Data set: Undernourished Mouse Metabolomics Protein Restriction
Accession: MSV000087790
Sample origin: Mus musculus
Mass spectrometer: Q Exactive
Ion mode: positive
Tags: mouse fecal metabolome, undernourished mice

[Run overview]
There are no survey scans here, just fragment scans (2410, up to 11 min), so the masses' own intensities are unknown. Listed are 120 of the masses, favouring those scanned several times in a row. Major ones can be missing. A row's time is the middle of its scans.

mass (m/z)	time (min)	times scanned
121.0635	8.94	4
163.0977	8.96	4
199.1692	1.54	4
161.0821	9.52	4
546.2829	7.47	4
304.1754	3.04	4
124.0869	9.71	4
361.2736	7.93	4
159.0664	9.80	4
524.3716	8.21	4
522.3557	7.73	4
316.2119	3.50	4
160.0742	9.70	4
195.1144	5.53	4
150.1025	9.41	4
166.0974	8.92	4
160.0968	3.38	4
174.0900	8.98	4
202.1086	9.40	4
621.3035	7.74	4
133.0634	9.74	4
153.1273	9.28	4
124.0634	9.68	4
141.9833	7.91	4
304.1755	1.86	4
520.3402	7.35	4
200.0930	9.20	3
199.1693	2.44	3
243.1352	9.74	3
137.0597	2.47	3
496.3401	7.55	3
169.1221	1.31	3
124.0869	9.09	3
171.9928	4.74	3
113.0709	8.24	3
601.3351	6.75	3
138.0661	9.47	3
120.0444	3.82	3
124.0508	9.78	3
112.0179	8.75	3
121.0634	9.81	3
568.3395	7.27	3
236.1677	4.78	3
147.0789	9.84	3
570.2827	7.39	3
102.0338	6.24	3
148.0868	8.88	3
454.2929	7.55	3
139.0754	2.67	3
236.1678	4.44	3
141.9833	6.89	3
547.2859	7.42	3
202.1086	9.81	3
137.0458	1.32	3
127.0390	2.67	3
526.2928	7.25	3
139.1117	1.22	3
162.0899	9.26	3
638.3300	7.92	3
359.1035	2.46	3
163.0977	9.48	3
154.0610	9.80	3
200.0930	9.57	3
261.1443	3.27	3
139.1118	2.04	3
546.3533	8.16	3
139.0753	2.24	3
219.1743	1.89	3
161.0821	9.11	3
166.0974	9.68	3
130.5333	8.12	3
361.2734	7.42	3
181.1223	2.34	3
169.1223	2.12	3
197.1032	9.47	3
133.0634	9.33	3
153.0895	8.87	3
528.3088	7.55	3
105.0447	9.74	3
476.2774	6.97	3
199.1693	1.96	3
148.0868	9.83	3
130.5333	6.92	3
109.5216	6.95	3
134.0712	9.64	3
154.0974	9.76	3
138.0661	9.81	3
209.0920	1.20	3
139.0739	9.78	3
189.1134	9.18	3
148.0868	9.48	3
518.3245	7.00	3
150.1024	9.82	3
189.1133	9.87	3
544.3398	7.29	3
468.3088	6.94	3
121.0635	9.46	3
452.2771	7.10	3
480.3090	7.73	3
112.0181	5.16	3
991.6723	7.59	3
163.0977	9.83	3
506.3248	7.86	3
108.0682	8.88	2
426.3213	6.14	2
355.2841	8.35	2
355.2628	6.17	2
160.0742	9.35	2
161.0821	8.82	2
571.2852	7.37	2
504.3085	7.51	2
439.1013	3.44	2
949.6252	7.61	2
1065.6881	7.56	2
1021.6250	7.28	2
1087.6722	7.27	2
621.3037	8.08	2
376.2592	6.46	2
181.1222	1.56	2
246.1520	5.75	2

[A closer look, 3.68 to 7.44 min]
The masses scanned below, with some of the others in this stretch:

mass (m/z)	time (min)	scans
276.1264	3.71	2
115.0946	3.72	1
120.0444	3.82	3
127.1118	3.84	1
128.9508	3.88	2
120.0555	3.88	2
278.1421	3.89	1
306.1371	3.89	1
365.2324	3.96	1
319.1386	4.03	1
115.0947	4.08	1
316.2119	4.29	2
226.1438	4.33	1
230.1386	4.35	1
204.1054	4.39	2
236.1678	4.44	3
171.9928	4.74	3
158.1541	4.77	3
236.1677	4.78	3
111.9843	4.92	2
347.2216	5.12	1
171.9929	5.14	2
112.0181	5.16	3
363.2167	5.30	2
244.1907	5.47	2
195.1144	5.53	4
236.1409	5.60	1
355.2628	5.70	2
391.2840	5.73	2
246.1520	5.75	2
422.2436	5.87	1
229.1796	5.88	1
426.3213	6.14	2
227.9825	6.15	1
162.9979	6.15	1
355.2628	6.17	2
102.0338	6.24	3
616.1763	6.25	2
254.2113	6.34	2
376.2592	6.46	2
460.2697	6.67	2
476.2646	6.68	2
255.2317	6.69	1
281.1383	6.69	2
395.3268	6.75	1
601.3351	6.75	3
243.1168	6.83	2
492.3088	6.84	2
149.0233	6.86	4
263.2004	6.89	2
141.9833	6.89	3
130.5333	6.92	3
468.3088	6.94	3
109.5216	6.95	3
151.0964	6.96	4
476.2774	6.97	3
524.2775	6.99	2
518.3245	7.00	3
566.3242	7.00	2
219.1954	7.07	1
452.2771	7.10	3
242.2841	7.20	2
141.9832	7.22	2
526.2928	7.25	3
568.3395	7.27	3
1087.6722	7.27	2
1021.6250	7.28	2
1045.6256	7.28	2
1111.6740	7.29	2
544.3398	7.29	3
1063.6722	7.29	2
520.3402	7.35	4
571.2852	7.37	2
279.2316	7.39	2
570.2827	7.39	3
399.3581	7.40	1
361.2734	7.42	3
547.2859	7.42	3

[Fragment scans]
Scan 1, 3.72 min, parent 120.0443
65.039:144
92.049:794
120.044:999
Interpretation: C7H7NO2, seen as [M+H-H2O]+; assigned to 2-Aminobenzoic acid, Nc1ccccc1C(=O)O. (p = 0.94).
Peak formulas, by exact mass:
  65.039 C5H5+ (C2HNO lost)
  92.049 C6H6N+ (CO lost)
  120.044 precursor
Ranked candidates for C7H7NO2 [M+H-H2O]+:
  2-Aminobenzoic acid, Nc1ccccc1C(=O)O (94%)
  something else (6%)

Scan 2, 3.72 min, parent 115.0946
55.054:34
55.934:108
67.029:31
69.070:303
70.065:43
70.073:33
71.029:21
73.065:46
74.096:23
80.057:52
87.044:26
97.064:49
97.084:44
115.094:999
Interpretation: Tentatively Caprolactam, OC1=NCCCCC1 (C6H11NO, [M+H]+). The selected precursor is its M+1 isotope peak. (p = 0.60)

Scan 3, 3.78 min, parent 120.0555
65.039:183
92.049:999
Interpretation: Tentatively Benzotriazole, c1ccc2n[nH]nc2c1 (C6H5N3, [M+H]+).

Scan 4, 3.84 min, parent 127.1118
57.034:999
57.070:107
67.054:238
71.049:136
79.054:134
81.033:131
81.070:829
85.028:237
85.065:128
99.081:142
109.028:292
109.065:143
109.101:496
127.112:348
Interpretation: Ion formula C8H15O+; adduct and structure open. (p = 1.00).
Peak formulas, by exact mass:
  57.034 C3H5O+ (C5H10 lost)
  57.070 C4H9+ (C4H6O lost)
  67.054 C5H7+ (C3H8O lost)
  71.049 C4H7O+ (C4H8 lost)
  79.054 C6H7+
  81.070 C6H9+ (C2H6O lost)
  85.065 C5H9O+ (C3H6 lost)
  99.081 C6H11O+ (C2H4 lost)
  109.101 C8H13+ (H2O lost)
  127.112 precursor

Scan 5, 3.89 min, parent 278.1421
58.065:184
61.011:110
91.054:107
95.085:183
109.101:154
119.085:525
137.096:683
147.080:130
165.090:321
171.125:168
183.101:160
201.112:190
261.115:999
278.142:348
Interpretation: Ion formula C12H24NO4S+; adduct and structure open. (p = 0.99).
Peak formulas, by exact mass:
  61.011 C2H5S+
  91.054 C7H7+
  95.085 C7H11+
  109.101 C8H13+
  119.085 C9H11+
  137.096 C9H13O+
  147.080 C10H11O+
  165.090 C10H13O2+
  183.101 C10H15O3+
  201.112 C10H17O4+ (C2H7NS lost)
  261.115 C12H21O4S+ (NH3 lost)
  278.142 precursor

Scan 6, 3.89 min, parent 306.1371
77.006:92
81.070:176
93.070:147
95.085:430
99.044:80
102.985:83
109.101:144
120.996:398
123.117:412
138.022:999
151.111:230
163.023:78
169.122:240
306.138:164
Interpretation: Ion formula C13H24NO5S+; adduct and structure open. (p = 0.97).
Peak formulas, by exact mass:
  77.006 C2H5OS+
  81.070 C6H9+
  93.070 C7H9+
  95.085 C7H11+
  99.044 C5H7O2+
  102.985 C3H3O2S+
  109.101 C8H13+
  120.996 C3H5O3S+
  123.117 C9H15+
  138.022 C3H8NO3S+
  151.111 C10H15O+
  169.122 C10H17O2+
  306.138 precursor

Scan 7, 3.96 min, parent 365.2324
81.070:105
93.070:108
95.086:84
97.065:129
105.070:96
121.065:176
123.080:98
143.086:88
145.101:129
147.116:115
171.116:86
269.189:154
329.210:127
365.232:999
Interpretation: Likely formula C21H32O5 ([M+H]+, ion C21H33O5+). (p = 0.91). Class: Steroids and steroid derivatives.
Peak formulas, by exact mass:
  81.070 C6H9+
  93.070 C7H9+
  95.086 C7H11+
  97.065 C6H9O+
  105.070 C8H9+
  121.065 C8H9O+
  123.080 C8H11O+
  143.086 C11H11+
  145.101 C11H13+
  147.116 C11H15+
  171.116 C13H15+
  269.189 C19H25O+
  329.210 C21H29O3+ (2 H2O lost)
  365.232 precursor
Ranked candidates for C21H32O5 [M+H]+:
  20alpha-Dihydrocortisol, CC12CCC(=O)C=C1CCC1C2C(O)CC2(C)C1CCC2(O)C(O)CO (46%)
  CC12C(=CC(=O)CC1O)CCC1C2CCC2(C)C1CCC2(O)C(O)CO (8%)
  something else (46%)

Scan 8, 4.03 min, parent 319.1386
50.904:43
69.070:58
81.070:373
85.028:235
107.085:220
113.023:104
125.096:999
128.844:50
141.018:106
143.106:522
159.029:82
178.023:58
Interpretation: Ion formula C14H23O8+; adduct and structure open. (p = 0.99).
Peak formulas, by exact mass:
  69.070 C5H9+
  81.070 C6H9+
  85.028 C4H5O2+
  107.085 C8H11+
  113.023 C5H5O3+
  125.096 C8H13O+
  141.018 C6H5O4+
  143.106 C8H15O2+
  159.029 C6H7O5+

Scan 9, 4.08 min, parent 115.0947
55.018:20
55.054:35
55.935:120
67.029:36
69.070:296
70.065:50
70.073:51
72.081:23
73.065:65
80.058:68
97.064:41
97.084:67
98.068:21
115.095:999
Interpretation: Precursor loses H2O to 97.084, H2O + NH3 to 80.058.

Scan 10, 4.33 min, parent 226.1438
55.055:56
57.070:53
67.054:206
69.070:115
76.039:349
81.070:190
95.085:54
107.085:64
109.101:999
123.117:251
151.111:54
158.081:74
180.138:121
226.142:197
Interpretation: Ion formula C12H20NO3+; adduct and structure open. (p = 1.00). Class: Carboxylic acids and derivatives.
Peak formulas, by exact mass:
  55.055 C4H7+
  57.070 C4H9+
  67.054 C5H7+
  69.070 C5H9+
  76.039 C2H6NO2+
  81.070 C6H9+
  95.085 C7H11+
  107.085 C8H11+
  109.101 C8H13+
  123.117 C9H15+
  151.111 C10H15O+ (C2H5NO2 lost)
  158.081 C7H12NO3+ (C5H8 lost)
  180.138 C11H18NO+ (CH2O2 lost)
  226.142 precursor

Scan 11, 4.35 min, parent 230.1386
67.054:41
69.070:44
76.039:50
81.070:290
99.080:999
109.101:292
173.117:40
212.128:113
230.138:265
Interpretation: Ion formula C11H20NO4+; adduct and structure open. (p = 1.00). Class: Carboxylic acids and derivatives.
Peak formulas, by exact mass:
  67.054 C5H7+
  69.070 C5H9+
  76.039 C2H6NO2+
  81.070 C6H9+
  99.080 C6H11O+
  109.101 C8H13+
  173.117 C9H17O3+ (C2H3NO lost)
  212.128 C11H18NO3+ (H2O lost)
  230.138 precursor

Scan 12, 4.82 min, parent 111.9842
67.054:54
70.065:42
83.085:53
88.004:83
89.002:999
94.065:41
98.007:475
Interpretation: Not annotated.

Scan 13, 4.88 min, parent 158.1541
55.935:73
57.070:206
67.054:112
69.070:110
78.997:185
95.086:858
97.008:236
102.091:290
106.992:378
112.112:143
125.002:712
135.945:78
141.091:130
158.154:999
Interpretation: Likely formula C9H19NO ([M+H]+, ion C9H20NO+). (p = 0.81).
Peak formulas, by exact mass:
  57.070 C4H9+
  67.054 C5H7+
  69.070 C5H9+ (C4H11NO lost)
  95.086 C7H11+
  102.091 C5H12NO+ (C4H8 lost)
  112.112 C7H14N+ (C2H6O lost)
  158.154 precursor

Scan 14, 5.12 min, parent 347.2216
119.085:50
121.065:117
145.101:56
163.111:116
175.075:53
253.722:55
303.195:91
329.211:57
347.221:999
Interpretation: Ion formula C21H31O4+; adduct and structure open. (p = 0.99). Class: Steroids and steroid derivatives.
Peak formulas, by exact mass:
  119.085 C9H11+
  121.065 C8H9O+
  145.101 C11H13+
  163.111 C11H15O+
  175.075 C11H11O2+
  303.195 C19H27O3+ (C2H4O lost)
  329.211 C21H29O3+ (H2O lost)
  347.221 precursor
Ranked candidates for C21H30O4 [M+H]+:
  CC12CCC(=O)C=C1CC1(OCCO1)C1C2CCC2(C)C(O)CCC12 (21%)
  21-Deoxycortisol, CC(=O)C1(O)CCC2C3CCC4=CC(=O)CCC4(C)C3C(O)CC21C (19%)
  21-hydroxy-5beta-pregnane-3,11,20-trione, CC12CC(=O)C3C(CCC4CC(=O)CCC43C)C1CCC2C(=O)CO (18%)
  CC12CC(=O)C3C(CCC4CC5(CCC43C)OCCO5)C1CCC2=O (9%)
  CC12CCC3C(CC4OC45CC4(CCC35C)OCCO4)C1CCC2=O (5%)
  something else (28%)

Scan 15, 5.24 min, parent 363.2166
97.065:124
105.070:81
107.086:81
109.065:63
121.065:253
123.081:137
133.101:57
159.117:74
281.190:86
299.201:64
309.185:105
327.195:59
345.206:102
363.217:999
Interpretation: Formula C21H30O5, ion [M+H]+. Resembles Hydrocortisone (CC12CCC(=O)C=C1CCC1C2C(O)CC2(C)C1CCC2(O)C(=O)CO) but not peak for peak; possibly an isomer. Class: Lipids and lipid-like molecules / Steroids and steroid derivatives.
Peak formulas, by exact mass:
  97.065 C6H9O+
  105.070 C8H9+
  107.086 C8H11+
  109.065 C7H9O+
  121.065 C8H9O+
  123.081 C8H11O+
  133.101 C10H13+
  159.117 C12H15+
  309.185 C21H25O2+ (3 H2O lost)
  363.217 precursor

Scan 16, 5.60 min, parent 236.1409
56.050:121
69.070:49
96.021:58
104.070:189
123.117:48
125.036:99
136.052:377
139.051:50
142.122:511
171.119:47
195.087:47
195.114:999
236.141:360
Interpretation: Ion formula C10H23NO3P+; adduct and structure open. Another ion of the same compound would help confirm this. (p = 0.95).
Peak formulas, by exact mass:
  56.050 C3H6N+
  69.070 C5H9+
  123.117 C9H15+
  125.036 C3H10O3P+
  139.051 C4H12O3P+ (C6H11N lost)
  195.114 C8H20O3P+ (C2H3N lost)
  236.141 precursor

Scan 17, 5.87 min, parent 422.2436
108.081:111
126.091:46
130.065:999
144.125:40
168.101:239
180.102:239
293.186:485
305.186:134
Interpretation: Likely formula C25H31N3O3 ([M+H]+, ion C25H32N3O3+). (p = 0.88).
Peak formulas, by exact mass:
  108.081 C7H10N+
  126.091 C7H12NO+
  130.065 C9H8N+
  168.101 C9H14NO2+
  180.102 C10H14NO2+
  293.186 C16H25N2O3+
  305.186 C17H25N2O3+

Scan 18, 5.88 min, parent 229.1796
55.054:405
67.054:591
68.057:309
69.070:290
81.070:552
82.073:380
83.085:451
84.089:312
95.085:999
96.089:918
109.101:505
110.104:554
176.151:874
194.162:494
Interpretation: Likely formula C13H24O3 ([M+H]+, ion C13H25O3+). Some main peaks are unassigned, so the spectrum may be mixed.

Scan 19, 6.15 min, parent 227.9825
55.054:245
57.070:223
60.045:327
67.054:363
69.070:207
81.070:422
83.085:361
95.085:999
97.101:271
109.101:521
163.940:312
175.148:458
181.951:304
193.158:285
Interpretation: Small ions: 60.045 C2H6NO+.

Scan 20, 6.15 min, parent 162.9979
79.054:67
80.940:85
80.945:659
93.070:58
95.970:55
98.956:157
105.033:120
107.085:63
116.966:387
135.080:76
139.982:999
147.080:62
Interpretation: Reads as inorganic or metal-containing ion. (p = 0.80)

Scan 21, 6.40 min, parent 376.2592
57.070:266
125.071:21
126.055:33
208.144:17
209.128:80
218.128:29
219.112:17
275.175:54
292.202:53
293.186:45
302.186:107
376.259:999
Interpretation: Ion formula C21H34N3O3+; adduct and structure open. (p = 0.97). Class: Benzene and substituted derivatives.
Peak formulas, by exact mass:
  57.070 C4H9+
  125.071 C6H9N2O+
  126.055 C6H8NO2+
  208.144 C11H18N3O+
  209.128 C11H17N2O2+
  218.128 C12H16N3O+
  219.112 C12H15N2O2+
  275.175 C16H23N2O2+
  292.202 C16H26N3O2+ (C5H8O lost)
  293.186 C16H25N2O3+ (C5H9N lost)
  302.186 C17H24N3O2+ (C4H10O lost)
  376.259 precursor

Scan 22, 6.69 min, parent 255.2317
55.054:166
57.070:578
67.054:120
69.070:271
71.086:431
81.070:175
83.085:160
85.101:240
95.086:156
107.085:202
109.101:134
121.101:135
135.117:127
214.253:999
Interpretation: Ion formula C16H31O2+; adduct and structure open. (p = 1.00).
Peak formulas, by exact mass:
  55.054 C4H7+
  57.070 C4H9+
  67.054 C5H7+
  69.070 C5H9+
  71.086 C5H11+
  81.070 C6H9+
  83.085 C6H11+
  85.101 C6H13+
  95.086 C7H11+
  107.085 C8H11+
  109.101 C8H13+
  121.101 C9H13+
  135.117 C10H15+

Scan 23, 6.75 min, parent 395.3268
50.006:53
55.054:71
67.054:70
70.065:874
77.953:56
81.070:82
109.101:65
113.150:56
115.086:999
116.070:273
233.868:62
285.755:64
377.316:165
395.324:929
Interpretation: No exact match. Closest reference: FA 16:1 amide of ornithine ([M+H]+ 369.3112), shifted by +26.0157 (+C2H2). Likely C23H42N2O3, observed as [M+H]+. Suggests C2H2 more (two carbons and a double bond). Treat the relationship as a lead only.
Peak formulas, by exact mass:
  55.054 C4H7+
  67.054 C5H7+
  70.065 C4H8N+
  81.070 C6H9+
  109.101 C8H13+
  115.086 C5H11N2O+
  116.070 C5H10NO2+
  377.316 C23H41N2O2+ (H2O lost)
  395.324 precursor

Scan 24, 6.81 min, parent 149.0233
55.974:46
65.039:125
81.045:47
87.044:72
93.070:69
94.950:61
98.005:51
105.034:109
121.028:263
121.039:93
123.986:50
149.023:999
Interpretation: Ion formula C8H5O3+; adduct and structure open. (p = 1.00).
Peak formulas, by exact mass:
  65.039 C5H5+ (C3O3 lost)
  105.034 C7H5O+ (CO2 lost)
  121.028 C7H5O2+ (CO lost)
  149.023 precursor

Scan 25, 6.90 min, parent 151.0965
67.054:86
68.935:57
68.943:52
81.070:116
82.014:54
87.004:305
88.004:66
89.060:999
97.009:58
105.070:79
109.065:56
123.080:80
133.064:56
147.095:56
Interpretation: Likely formula C6H14O4 ([M+H]+, ion C6H15O4+). (p = 0.90).
Peak formulas, by exact mass:
  67.054 C5H7+
  89.060 C4H9O2+ (C2H6O2 lost)
Ranked candidates for C6H14O4 [M+H]+:
  Triethylene glycol, OCCOCCOCCO (32%)
  something else (68%)

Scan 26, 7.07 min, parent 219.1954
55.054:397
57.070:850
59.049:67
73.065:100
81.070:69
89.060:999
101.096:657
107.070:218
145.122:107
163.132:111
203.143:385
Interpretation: Level 3: related to the [M+H]+ ion of Tetraethyleneglycol monobutyl ether, CCCCOCCOCCOCCOCCO, with -O2 (-31.9898 Da). Ion C12H27O3+, neutral C12H26O3. The scaffold is a hypothesis.
Peak formulas, by exact mass:
  55.054 C4H7+
  57.070 C4H9+
  59.049 C3H7O+
  73.065 C4H9O+
  101.096 C6H13O+
  107.070 C4H11O3+
  145.122 C8H17O2+ (C4H10O lost)
  163.132 C8H19O3+ (C4H8 lost)

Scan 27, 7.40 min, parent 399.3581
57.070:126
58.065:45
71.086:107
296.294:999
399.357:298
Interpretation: [M+H]+ of C23H46N2O3; probably pendecamaine, CCCCCCCCCCCCCCCC(=O)NCCC[N+](C)(C)CC(=O)[O-] or a near isomer. (p = 0.79). Class: Carboxylic acids and derivatives.
Peak formulas, by exact mass:
  57.070 C4H9+
  58.065 C3H8N+
  71.086 C5H11+
  296.294 C19H38NO+
  399.357 precursor

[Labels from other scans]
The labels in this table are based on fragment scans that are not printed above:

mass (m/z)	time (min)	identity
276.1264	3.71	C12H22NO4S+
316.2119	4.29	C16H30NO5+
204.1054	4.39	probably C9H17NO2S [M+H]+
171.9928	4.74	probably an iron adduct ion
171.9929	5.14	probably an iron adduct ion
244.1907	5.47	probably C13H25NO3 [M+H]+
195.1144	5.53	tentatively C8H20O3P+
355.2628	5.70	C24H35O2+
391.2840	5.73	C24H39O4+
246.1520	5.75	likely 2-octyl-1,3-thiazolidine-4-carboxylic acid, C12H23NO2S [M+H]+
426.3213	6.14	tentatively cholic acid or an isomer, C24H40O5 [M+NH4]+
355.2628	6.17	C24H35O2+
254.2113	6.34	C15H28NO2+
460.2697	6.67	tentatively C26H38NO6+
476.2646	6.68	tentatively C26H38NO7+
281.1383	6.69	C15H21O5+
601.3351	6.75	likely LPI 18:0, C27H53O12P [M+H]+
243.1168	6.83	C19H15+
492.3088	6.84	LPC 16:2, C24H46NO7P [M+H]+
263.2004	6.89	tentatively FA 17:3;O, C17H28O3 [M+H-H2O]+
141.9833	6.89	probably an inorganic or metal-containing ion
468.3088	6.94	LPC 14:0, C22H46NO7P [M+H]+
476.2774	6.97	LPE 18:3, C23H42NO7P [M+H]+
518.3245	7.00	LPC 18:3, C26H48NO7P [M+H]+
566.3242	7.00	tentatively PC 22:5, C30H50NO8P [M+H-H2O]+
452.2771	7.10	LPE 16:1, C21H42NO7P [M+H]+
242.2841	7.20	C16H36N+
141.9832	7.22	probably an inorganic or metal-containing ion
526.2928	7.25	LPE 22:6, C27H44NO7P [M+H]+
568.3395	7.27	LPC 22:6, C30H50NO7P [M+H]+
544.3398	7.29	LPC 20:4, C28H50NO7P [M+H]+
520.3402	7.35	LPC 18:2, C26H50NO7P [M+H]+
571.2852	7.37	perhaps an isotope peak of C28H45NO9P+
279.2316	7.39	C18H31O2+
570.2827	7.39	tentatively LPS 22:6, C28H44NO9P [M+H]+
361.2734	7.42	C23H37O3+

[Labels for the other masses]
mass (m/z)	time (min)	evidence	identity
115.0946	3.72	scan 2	perhaps an isotope peak of C6H12NO+
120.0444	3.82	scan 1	2-Aminobenzoic acid, C7H7NO2 [M+H-H2O]+
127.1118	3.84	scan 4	C8H15O+
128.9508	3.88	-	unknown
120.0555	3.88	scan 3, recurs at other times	tentatively Benzotriazole, C6H5N3 [M+H]+, usually a lab contaminant (perhaps background, or a peak's tail)
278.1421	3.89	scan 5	C12H24NO4S+
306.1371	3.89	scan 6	C13H24NO5S+
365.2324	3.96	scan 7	probably C21H32O5 [M+H]+
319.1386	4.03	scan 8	C14H23O8+
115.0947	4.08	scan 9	unknown
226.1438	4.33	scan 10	C12H20NO3+
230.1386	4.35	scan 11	C11H20NO4+
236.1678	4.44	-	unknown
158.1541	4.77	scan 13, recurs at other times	probably C9H19NO [M+H]+ (perhaps background, or a peak's tail)
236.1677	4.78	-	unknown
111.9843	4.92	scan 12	unknown
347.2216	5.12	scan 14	C21H31O4+
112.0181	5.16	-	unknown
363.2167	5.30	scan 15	tentatively Hydrocortisone or an isomer, C21H30O5 [M+H]+
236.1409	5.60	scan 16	probably C10H23NO3P+
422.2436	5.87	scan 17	probably C25H31N3O3 [M+H]+
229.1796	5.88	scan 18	probably C13H24O3 [M+H]+ (the spectrum may be mixed)
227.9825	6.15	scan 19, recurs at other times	unknown (perhaps background, or a peak's tail)
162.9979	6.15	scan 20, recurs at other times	probably an inorganic or metal-containing ion (perhaps background, or a peak's tail)
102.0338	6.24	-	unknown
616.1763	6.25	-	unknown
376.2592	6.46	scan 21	C21H34N3O3+
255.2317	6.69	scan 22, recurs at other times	C16H31O2+ (perhaps background, or a peak's tail)
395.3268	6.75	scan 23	probably C23H42N2O3 [M+H]+
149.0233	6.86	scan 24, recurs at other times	C8H5O3+ (perhaps background, or a peak's tail)
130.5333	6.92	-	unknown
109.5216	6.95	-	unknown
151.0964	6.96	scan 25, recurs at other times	probably C6H14O4 [M+H]+ (perhaps background, or a peak's tail)
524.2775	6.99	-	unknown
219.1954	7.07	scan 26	probably C12H26O3 [M+H]+
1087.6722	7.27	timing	probably [2M+H]+ of the molecule that gives 544.3398 (LPC 20:4)
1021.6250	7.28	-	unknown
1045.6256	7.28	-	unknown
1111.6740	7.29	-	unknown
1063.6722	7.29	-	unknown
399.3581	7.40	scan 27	likely pendecamaine or an isomer, C23H46N2O3 [M+H]+, usually a lab contaminant
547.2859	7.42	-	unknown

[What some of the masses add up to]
- At 7.29 min, 2 masses probably come from one molecule, LPC 20:4 (C28H50NO7P): 544.3398 [M+H]+ and 1087.6722 [2M+H]+.